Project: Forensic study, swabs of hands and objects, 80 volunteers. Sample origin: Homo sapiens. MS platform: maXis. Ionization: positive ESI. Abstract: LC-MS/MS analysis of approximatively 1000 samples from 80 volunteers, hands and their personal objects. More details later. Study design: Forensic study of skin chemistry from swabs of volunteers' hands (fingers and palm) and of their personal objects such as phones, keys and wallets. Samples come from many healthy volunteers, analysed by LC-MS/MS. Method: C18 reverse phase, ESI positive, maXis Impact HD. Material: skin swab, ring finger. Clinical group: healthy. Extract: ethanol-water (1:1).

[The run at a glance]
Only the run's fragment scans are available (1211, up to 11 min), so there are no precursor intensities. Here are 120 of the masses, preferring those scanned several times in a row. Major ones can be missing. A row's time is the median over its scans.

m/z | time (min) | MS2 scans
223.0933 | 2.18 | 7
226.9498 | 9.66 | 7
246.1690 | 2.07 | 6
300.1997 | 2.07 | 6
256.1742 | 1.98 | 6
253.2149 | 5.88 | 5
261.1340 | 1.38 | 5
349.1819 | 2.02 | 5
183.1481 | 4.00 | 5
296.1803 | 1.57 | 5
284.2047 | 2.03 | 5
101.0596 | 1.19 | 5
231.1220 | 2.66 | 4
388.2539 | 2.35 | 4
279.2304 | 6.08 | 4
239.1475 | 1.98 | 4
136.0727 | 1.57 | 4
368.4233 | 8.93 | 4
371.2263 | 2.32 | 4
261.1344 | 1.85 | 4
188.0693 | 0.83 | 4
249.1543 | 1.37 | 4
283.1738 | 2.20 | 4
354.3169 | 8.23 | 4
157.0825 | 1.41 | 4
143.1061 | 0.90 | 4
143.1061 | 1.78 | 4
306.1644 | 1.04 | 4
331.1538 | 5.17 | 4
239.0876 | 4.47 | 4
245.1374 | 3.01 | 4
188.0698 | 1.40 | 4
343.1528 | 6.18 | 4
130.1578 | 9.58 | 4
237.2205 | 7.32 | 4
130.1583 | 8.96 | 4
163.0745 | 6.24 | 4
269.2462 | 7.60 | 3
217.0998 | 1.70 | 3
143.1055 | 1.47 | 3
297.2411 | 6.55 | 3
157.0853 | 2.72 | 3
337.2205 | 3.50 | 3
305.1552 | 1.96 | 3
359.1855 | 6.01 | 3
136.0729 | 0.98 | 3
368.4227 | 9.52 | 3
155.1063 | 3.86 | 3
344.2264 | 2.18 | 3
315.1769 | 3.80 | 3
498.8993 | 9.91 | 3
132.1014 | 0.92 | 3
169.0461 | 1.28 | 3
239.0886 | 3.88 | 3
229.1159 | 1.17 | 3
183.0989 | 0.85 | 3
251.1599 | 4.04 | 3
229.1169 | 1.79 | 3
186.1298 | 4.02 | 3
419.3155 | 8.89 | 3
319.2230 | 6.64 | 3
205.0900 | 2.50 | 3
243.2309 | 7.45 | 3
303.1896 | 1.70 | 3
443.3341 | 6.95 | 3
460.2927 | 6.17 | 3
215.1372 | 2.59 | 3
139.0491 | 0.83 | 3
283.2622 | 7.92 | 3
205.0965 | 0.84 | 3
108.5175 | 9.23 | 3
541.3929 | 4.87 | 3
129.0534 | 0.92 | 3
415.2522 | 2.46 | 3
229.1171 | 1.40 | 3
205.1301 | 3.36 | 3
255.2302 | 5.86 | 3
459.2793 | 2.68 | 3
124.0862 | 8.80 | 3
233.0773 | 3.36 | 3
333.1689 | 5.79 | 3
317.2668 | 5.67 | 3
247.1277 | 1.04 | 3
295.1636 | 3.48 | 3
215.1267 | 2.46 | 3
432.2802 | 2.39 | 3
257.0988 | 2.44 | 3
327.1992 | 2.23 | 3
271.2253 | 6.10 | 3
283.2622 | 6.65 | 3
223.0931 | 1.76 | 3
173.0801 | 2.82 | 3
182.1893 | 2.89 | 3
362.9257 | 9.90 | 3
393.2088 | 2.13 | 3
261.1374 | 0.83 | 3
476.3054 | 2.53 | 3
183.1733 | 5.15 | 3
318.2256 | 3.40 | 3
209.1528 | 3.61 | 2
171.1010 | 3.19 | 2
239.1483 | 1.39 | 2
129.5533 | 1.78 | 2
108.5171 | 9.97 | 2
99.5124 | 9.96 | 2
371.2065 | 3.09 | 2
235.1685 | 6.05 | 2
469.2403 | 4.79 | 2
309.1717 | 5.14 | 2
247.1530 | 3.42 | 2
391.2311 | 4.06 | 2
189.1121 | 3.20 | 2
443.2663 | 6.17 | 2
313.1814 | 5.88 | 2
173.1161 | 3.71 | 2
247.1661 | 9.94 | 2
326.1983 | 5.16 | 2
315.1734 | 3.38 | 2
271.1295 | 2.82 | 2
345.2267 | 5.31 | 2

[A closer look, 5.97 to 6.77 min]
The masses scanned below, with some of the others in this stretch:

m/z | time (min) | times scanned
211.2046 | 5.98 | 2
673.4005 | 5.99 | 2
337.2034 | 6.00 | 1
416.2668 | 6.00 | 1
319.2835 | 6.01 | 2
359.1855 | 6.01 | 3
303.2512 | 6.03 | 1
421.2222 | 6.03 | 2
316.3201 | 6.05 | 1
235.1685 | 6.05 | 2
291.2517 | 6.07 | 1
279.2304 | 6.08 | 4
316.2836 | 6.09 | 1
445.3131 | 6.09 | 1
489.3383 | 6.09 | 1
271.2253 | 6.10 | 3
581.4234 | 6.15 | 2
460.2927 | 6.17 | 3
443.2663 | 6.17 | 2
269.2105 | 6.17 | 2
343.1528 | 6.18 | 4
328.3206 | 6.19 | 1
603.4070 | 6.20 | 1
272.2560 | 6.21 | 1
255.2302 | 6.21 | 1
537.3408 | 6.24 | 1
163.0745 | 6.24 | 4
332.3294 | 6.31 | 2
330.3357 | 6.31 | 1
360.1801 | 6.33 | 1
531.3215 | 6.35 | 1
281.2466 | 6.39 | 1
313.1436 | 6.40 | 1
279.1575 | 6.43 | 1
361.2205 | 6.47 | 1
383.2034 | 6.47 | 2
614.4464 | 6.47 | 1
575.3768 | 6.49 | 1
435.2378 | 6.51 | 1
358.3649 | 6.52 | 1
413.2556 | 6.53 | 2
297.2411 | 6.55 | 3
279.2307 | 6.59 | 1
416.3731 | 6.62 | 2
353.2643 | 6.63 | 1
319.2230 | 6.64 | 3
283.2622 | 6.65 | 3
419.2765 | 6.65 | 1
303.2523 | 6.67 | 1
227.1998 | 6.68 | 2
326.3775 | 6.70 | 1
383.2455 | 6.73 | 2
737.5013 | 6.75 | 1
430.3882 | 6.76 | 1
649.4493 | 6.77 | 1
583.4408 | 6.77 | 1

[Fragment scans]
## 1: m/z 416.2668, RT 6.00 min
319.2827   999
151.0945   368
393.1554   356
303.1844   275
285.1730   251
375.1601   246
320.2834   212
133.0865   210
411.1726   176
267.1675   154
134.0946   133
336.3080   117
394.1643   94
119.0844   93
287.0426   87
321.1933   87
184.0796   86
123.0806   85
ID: Best ion formula, uncertain: C18H42NO7S+. This scan alone may not settle the call. (p = 0.89)

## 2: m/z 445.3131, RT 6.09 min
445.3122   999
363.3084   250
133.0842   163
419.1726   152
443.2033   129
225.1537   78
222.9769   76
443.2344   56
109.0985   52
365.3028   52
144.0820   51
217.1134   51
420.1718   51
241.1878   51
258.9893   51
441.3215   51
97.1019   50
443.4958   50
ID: Fragments with one fitting formula: 97.1019 C7H13+.

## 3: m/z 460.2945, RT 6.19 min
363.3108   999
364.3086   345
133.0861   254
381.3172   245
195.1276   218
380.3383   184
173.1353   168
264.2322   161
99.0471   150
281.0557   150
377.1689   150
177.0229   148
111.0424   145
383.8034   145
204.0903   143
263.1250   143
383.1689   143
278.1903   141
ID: Best ion formula, uncertain: C20H46NO8S+. This scan alone may not settle the call.

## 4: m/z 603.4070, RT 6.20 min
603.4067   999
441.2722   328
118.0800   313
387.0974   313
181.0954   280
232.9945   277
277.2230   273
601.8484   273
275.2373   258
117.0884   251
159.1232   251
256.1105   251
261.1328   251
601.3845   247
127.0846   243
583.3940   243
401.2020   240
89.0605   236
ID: Best ion formula, uncertain: C30H60NaO10+. This ion alone may not settle the call. Much of the strong signal is not assigned to this ion.

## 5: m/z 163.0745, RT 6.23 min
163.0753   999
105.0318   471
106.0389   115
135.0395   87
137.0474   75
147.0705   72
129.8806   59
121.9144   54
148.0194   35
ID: The ion is C10H11O2+. This scan alone may not settle the call.

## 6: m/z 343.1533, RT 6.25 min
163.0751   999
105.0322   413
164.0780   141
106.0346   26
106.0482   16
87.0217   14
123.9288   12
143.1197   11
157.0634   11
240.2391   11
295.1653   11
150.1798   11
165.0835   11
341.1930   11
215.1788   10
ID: [M+H]+ of C20H22O5; best candidate, uncertain: Di(propylene glycol) dibenzoate, CC(COCC(C)OC(=O)c1ccccc1)OC(=O)c1ccccc1. (p = 0.61). Class: Benzene and substituted derivatives.
Ranked candidates for C20H22O5 [M+H]+:
Di(propylene glycol) dibenzoate, CC(COCC(C)OC(=O)c1ccccc1)OC(=O)c1ccccc1: 61%
2-(2-benzoyloxypropoxy)propyl benzoate, CC(COC(=O)c1ccccc1)OCC(C)OC(=O)c1ccccc1: 11%
3-(3-benzoyloxypropoxy)propyl benzoate, O=C(OCCCOCCCOC(=O)c1ccccc1)c1ccccc1: 10%
2-(1-benzoyloxypropan-2-yloxy)propyl benzoate, CC(COC(=O)c1ccccc1)OC(C)COC(=O)c1ccccc1: 9%
other: 9%

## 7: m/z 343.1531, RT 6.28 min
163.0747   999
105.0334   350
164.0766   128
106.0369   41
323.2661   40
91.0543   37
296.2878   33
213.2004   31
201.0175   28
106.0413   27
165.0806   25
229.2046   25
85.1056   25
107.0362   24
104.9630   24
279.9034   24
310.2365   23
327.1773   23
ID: [M+H]+ of C20H22O5; best candidate, uncertain: Di(propylene glycol) dibenzoate, CC(COCC(C)OC(=O)c1ccccc1)OC(=O)c1ccccc1. This scan alone may not settle the call. (p = 0.50).
Ranked candidates for C20H22O5 [M+H]+:
Di(propylene glycol) dibenzoate, CC(COCC(C)OC(=O)c1ccccc1)OC(=O)c1ccccc1: 50%
2-(2-benzoyloxypropoxy)propyl benzoate, CC(COC(=O)c1ccccc1)OCC(C)OC(=O)c1ccccc1: 7%
3-(3-benzoyloxypropoxy)propyl benzoate, O=C(OCCCOCCCOC(=O)c1ccccc1)c1ccccc1: 6%
other: 37%

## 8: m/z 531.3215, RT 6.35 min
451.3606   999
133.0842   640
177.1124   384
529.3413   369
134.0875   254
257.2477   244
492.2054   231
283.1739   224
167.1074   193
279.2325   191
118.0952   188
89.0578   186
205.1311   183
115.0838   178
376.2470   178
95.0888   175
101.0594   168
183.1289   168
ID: Best ion formula, uncertain: C24H51O10S+. This scan alone may not settle the call.

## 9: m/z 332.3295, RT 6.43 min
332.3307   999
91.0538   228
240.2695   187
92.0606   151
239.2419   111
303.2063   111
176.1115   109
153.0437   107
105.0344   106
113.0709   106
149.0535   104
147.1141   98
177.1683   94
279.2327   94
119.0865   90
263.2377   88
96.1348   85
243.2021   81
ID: Tentatively Benzyl-dimethyl-tetradecylammonium, CCCCCCCCCCCCCC[N+](C)(C)Cc1ccccc1 or a related isomer (C23H42N, [M]+).

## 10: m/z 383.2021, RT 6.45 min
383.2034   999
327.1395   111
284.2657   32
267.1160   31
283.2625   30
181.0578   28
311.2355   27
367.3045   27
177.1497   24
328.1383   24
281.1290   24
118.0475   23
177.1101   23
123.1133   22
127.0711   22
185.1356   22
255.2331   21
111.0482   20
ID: [M+Na]+ of C18H32O7; best candidate, uncertain: Tributyl citrate, CCCCOC(=O)CC(O)(CC(=O)OCCCC)C(=O)OCCCC.

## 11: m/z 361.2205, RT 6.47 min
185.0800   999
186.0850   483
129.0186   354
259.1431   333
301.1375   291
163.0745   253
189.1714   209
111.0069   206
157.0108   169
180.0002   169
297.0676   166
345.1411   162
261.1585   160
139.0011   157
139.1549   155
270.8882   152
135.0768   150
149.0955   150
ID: Elutes with scan 10, and the two masses fit one molecule, C18H32O7, as [M+Na]+ there and [M+H]+ here. [M+H]+ of C18H32O7; best candidate, uncertain: Tributyl citrate, CCCCOC(=O)CC(O)(CC(=O)OCCCC)C(=O)OCCCC. Much of the strong signal is not assigned to this ion.

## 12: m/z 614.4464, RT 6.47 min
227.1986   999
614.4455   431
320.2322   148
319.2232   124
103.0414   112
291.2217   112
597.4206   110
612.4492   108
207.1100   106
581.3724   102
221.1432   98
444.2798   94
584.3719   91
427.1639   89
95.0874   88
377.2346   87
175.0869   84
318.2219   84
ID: Best ion formula, uncertain: C30H64NO11+. (p = 0.57).
Ranked candidates for C30H60O11 [M+NH4]+:
CCCCCCCCCCCC(=O)OCCOCCOCCOCCOCCOCCOCCOCCOCCO: 45%
other: 55%

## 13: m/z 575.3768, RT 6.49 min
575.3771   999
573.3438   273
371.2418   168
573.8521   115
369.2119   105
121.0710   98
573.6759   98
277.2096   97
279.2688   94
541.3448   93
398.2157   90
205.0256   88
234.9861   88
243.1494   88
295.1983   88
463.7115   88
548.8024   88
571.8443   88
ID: Best ion formula, uncertain: C28H56NaO10+. This ion alone may not settle the call.

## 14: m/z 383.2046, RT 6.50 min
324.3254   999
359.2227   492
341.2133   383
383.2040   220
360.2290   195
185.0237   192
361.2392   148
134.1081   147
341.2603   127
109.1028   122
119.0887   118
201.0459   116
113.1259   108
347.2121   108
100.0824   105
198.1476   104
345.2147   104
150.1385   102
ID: Best ion formula, uncertain: C18H32NaO7+. This scan alone may not settle the call. Much of the strong signal is not assigned to this ion.

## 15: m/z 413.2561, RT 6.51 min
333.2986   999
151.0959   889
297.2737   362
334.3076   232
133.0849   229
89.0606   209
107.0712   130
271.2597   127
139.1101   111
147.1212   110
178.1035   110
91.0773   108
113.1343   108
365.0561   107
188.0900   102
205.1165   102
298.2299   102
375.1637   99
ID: Tentatively 2-[2-(2-tridecoxyethoxy)ethoxy]ethyl hydrogen sulfate, CCCCCCCCCCCCCOCCOCCOCCOS(=O)(=O)O or a related isomer (C19H40O7S, [M+H]+). (p = 0.53) Class: Organic sulfuric acids and derivatives. This scan alone may not settle the call.

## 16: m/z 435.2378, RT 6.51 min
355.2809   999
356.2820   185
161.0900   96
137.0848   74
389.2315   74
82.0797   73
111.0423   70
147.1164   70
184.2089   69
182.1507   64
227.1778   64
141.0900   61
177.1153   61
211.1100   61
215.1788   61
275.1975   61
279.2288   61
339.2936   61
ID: Appears at about the same time as scan 15, and the two masses fit one molecule, C19H40O7S, as [M+H]+ there and [M+Na]+ here. Tentatively 2-[2-(2-tridecoxyethoxy)ethoxy]ethyl hydrogen sulfate, CCCCCCCCCCCCCOCCOCCOCCOS(=O)(=O)O or a related isomer (C19H40O7S, [M+Na]+). (p = 0.51)

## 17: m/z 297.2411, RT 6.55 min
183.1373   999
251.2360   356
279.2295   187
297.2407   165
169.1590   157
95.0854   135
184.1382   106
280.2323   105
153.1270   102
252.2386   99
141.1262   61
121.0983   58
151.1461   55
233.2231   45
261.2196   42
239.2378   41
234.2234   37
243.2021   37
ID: Likely formula C18H32O3 ([M+H]+, ion C18H33O3+). (p = 0.87)

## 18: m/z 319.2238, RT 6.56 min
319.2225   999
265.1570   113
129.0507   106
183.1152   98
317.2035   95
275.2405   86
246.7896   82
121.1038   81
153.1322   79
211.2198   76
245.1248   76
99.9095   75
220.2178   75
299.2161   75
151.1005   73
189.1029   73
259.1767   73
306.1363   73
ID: Comes out with scan 17, and together they fit one molecule, C18H32O3, as [M+H]+ there and [M+Na]+ here. That would make the ion C18H32NaO3+.

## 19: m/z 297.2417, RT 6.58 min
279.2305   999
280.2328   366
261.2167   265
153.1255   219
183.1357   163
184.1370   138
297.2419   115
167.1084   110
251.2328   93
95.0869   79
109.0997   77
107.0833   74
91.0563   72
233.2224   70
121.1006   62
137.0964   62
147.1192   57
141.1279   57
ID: Likely formula C18H32O3 ([M+H]+, ion C18H33O3+).

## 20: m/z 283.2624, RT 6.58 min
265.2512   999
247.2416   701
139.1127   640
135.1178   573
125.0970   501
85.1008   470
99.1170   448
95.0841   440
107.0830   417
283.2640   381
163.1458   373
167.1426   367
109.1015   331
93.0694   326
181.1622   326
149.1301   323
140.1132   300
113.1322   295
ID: The ion is C18H35O2+. This scan alone may not settle the call.

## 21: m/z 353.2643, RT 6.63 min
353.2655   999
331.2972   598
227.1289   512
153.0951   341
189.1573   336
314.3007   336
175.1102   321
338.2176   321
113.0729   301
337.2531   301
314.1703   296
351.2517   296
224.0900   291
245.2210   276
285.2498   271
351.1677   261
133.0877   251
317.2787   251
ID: Best ion formula, uncertain: C19H38NaO4+. This ion alone may not settle the call. Much of the strong signal is not assigned to this ion.

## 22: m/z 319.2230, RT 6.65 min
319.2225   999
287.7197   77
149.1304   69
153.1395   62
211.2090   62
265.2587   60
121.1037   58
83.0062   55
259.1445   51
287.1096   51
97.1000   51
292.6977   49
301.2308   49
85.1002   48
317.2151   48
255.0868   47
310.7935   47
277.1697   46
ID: Elutes with scan 17, and the two masses fit one molecule, C18H32O3, as [M+H]+ there and [M+Na]+ here. The ion is then C18H32NaO3+.

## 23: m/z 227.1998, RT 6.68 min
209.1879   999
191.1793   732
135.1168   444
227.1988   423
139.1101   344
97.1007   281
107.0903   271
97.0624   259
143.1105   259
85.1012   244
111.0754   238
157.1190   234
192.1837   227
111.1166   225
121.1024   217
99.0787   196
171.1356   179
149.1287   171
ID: The ion is C14H27O2+. Much of the strong signal is not assigned to this ion.

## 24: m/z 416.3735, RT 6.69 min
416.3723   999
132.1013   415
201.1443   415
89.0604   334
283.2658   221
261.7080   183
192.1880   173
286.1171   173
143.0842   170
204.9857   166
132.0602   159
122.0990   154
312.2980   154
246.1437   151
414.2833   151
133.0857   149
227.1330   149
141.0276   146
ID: Best ion formula, uncertain: C24H50NO4+. This scan alone may not settle the call. Much of the strong signal is not assigned to this ion.

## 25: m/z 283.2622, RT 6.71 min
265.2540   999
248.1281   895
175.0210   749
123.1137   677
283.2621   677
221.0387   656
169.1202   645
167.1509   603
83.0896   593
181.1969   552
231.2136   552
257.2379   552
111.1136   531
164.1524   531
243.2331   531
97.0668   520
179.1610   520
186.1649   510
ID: The ion is C18H35O2+. Much of the strong signal is not assigned to this ion.

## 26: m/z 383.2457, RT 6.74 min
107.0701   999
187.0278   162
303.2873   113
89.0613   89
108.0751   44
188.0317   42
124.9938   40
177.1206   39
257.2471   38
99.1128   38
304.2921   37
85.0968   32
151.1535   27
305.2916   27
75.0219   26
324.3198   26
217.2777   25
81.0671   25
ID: Neutral losses: SO3 to 303.2873. Fragments with one fitting formula: 107.0701 C4H11O3+.

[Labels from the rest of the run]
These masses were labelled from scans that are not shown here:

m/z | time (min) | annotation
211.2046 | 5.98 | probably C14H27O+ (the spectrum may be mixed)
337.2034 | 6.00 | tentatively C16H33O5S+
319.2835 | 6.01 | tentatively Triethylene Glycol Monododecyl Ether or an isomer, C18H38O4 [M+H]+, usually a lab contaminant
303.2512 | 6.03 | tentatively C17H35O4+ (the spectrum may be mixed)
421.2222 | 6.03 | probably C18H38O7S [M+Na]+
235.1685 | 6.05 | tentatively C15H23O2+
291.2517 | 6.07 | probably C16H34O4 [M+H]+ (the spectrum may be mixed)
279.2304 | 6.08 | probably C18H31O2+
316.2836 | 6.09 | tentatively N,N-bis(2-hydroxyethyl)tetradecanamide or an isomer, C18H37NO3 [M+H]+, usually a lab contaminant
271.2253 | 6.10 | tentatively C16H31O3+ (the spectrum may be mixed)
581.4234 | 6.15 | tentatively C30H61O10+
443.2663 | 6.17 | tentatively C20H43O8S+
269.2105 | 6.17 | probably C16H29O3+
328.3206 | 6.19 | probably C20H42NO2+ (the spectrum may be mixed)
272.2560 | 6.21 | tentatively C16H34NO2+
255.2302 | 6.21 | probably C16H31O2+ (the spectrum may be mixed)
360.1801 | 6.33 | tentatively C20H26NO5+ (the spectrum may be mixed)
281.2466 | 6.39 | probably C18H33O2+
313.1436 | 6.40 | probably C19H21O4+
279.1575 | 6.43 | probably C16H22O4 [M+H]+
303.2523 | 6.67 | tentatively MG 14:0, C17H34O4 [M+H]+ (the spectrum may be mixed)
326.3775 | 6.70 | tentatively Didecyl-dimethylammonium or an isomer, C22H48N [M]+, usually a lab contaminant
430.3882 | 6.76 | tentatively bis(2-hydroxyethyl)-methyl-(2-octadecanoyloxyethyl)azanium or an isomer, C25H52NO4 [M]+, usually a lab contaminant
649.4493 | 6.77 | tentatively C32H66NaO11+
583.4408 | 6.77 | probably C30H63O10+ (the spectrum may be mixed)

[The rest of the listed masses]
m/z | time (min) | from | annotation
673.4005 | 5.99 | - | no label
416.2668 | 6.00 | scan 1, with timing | probably [M+NH4]+ of the molecule that gives 421.2222 (C18H38O7S)
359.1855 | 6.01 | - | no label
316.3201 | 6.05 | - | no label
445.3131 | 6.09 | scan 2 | no label
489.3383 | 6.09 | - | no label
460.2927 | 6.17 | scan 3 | tentatively C20H46NO8S+
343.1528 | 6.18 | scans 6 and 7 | tentatively Di(propylene glycol) dibenzoate, C20H22O5 [M+H]+, usually a lab contaminant
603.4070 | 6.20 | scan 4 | tentatively C30H60NaO10+ (the spectrum may be mixed)
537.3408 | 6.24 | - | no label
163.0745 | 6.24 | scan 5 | probably C10H11O2+
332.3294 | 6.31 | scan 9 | tentatively Benzyl-dimethyl-tetradecylammonium or an isomer, C23H42N [M]+, usually a lab contaminant
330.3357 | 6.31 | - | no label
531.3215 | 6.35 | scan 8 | tentatively C24H51O10S+
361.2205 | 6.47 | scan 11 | tentatively Tributyl citrate, C18H32O7 [M+H]+ (the spectrum may be mixed), usually a lab contaminant
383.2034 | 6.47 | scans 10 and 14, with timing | probably [M+Na]+ of the molecule that gives 361.2205 (tentatively Tributyl citrate), usually a lab contaminant
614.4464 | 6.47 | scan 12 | tentatively C30H64NO11+
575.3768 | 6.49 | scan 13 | tentatively C28H56NaO10+
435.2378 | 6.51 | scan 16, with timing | probably [M+Na]+ of the molecule that gives 413.2556 (C19H40O7S), usually a lab contaminant
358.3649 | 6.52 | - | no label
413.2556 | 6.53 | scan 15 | tentatively 2-[2-(2-tridecoxyethoxy)ethoxy]ethyl hydrogen sulfate or an isomer, C19H40O7S [M+H]+, usually a lab contaminant
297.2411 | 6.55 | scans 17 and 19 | probably C18H32O3 [M+H]+
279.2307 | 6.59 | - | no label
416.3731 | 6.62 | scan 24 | tentatively C24H50NO4+ (the spectrum may be mixed)
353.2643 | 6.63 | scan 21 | tentatively C19H38NaO4+ (the spectrum may be mixed)
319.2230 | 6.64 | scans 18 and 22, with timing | probably [M+Na]+ of the molecule that gives 297.2411 (C18H32O3)
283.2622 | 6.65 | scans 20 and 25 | probably C18H35O2+
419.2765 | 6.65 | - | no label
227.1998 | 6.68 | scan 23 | probably C14H27O2+ (the spectrum may be mixed)
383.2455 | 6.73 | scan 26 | no label
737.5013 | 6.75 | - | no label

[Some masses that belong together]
- At 6.03 min, 2 masses probably come from one molecule, C18H38O7S: 421.2222 [M+Na]+ and 416.2668 [M+NH4]+.
- At 6.47 min, 2 masses probably come from one molecule, tentatively Tributyl citrate (C18H32O7), usually a lab contaminant: 361.2205 [M+H]+ and 383.2034 [M+Na]+.
- At 6.53 min, 2 masses probably come from one molecule, tentatively 2-[2-(2-tridecoxyethoxy)ethoxy]ethyl hydrogen sulfate or an isomer (C19H40O7S), usually a lab contaminant: 413.2556 [M+H]+ and 435.2378 [M+Na]+.
- At 6.55 min, 2 masses probably come from one molecule, C18H32O3: 297.2411 [M+H]+ and 319.2230 [M+Na]+.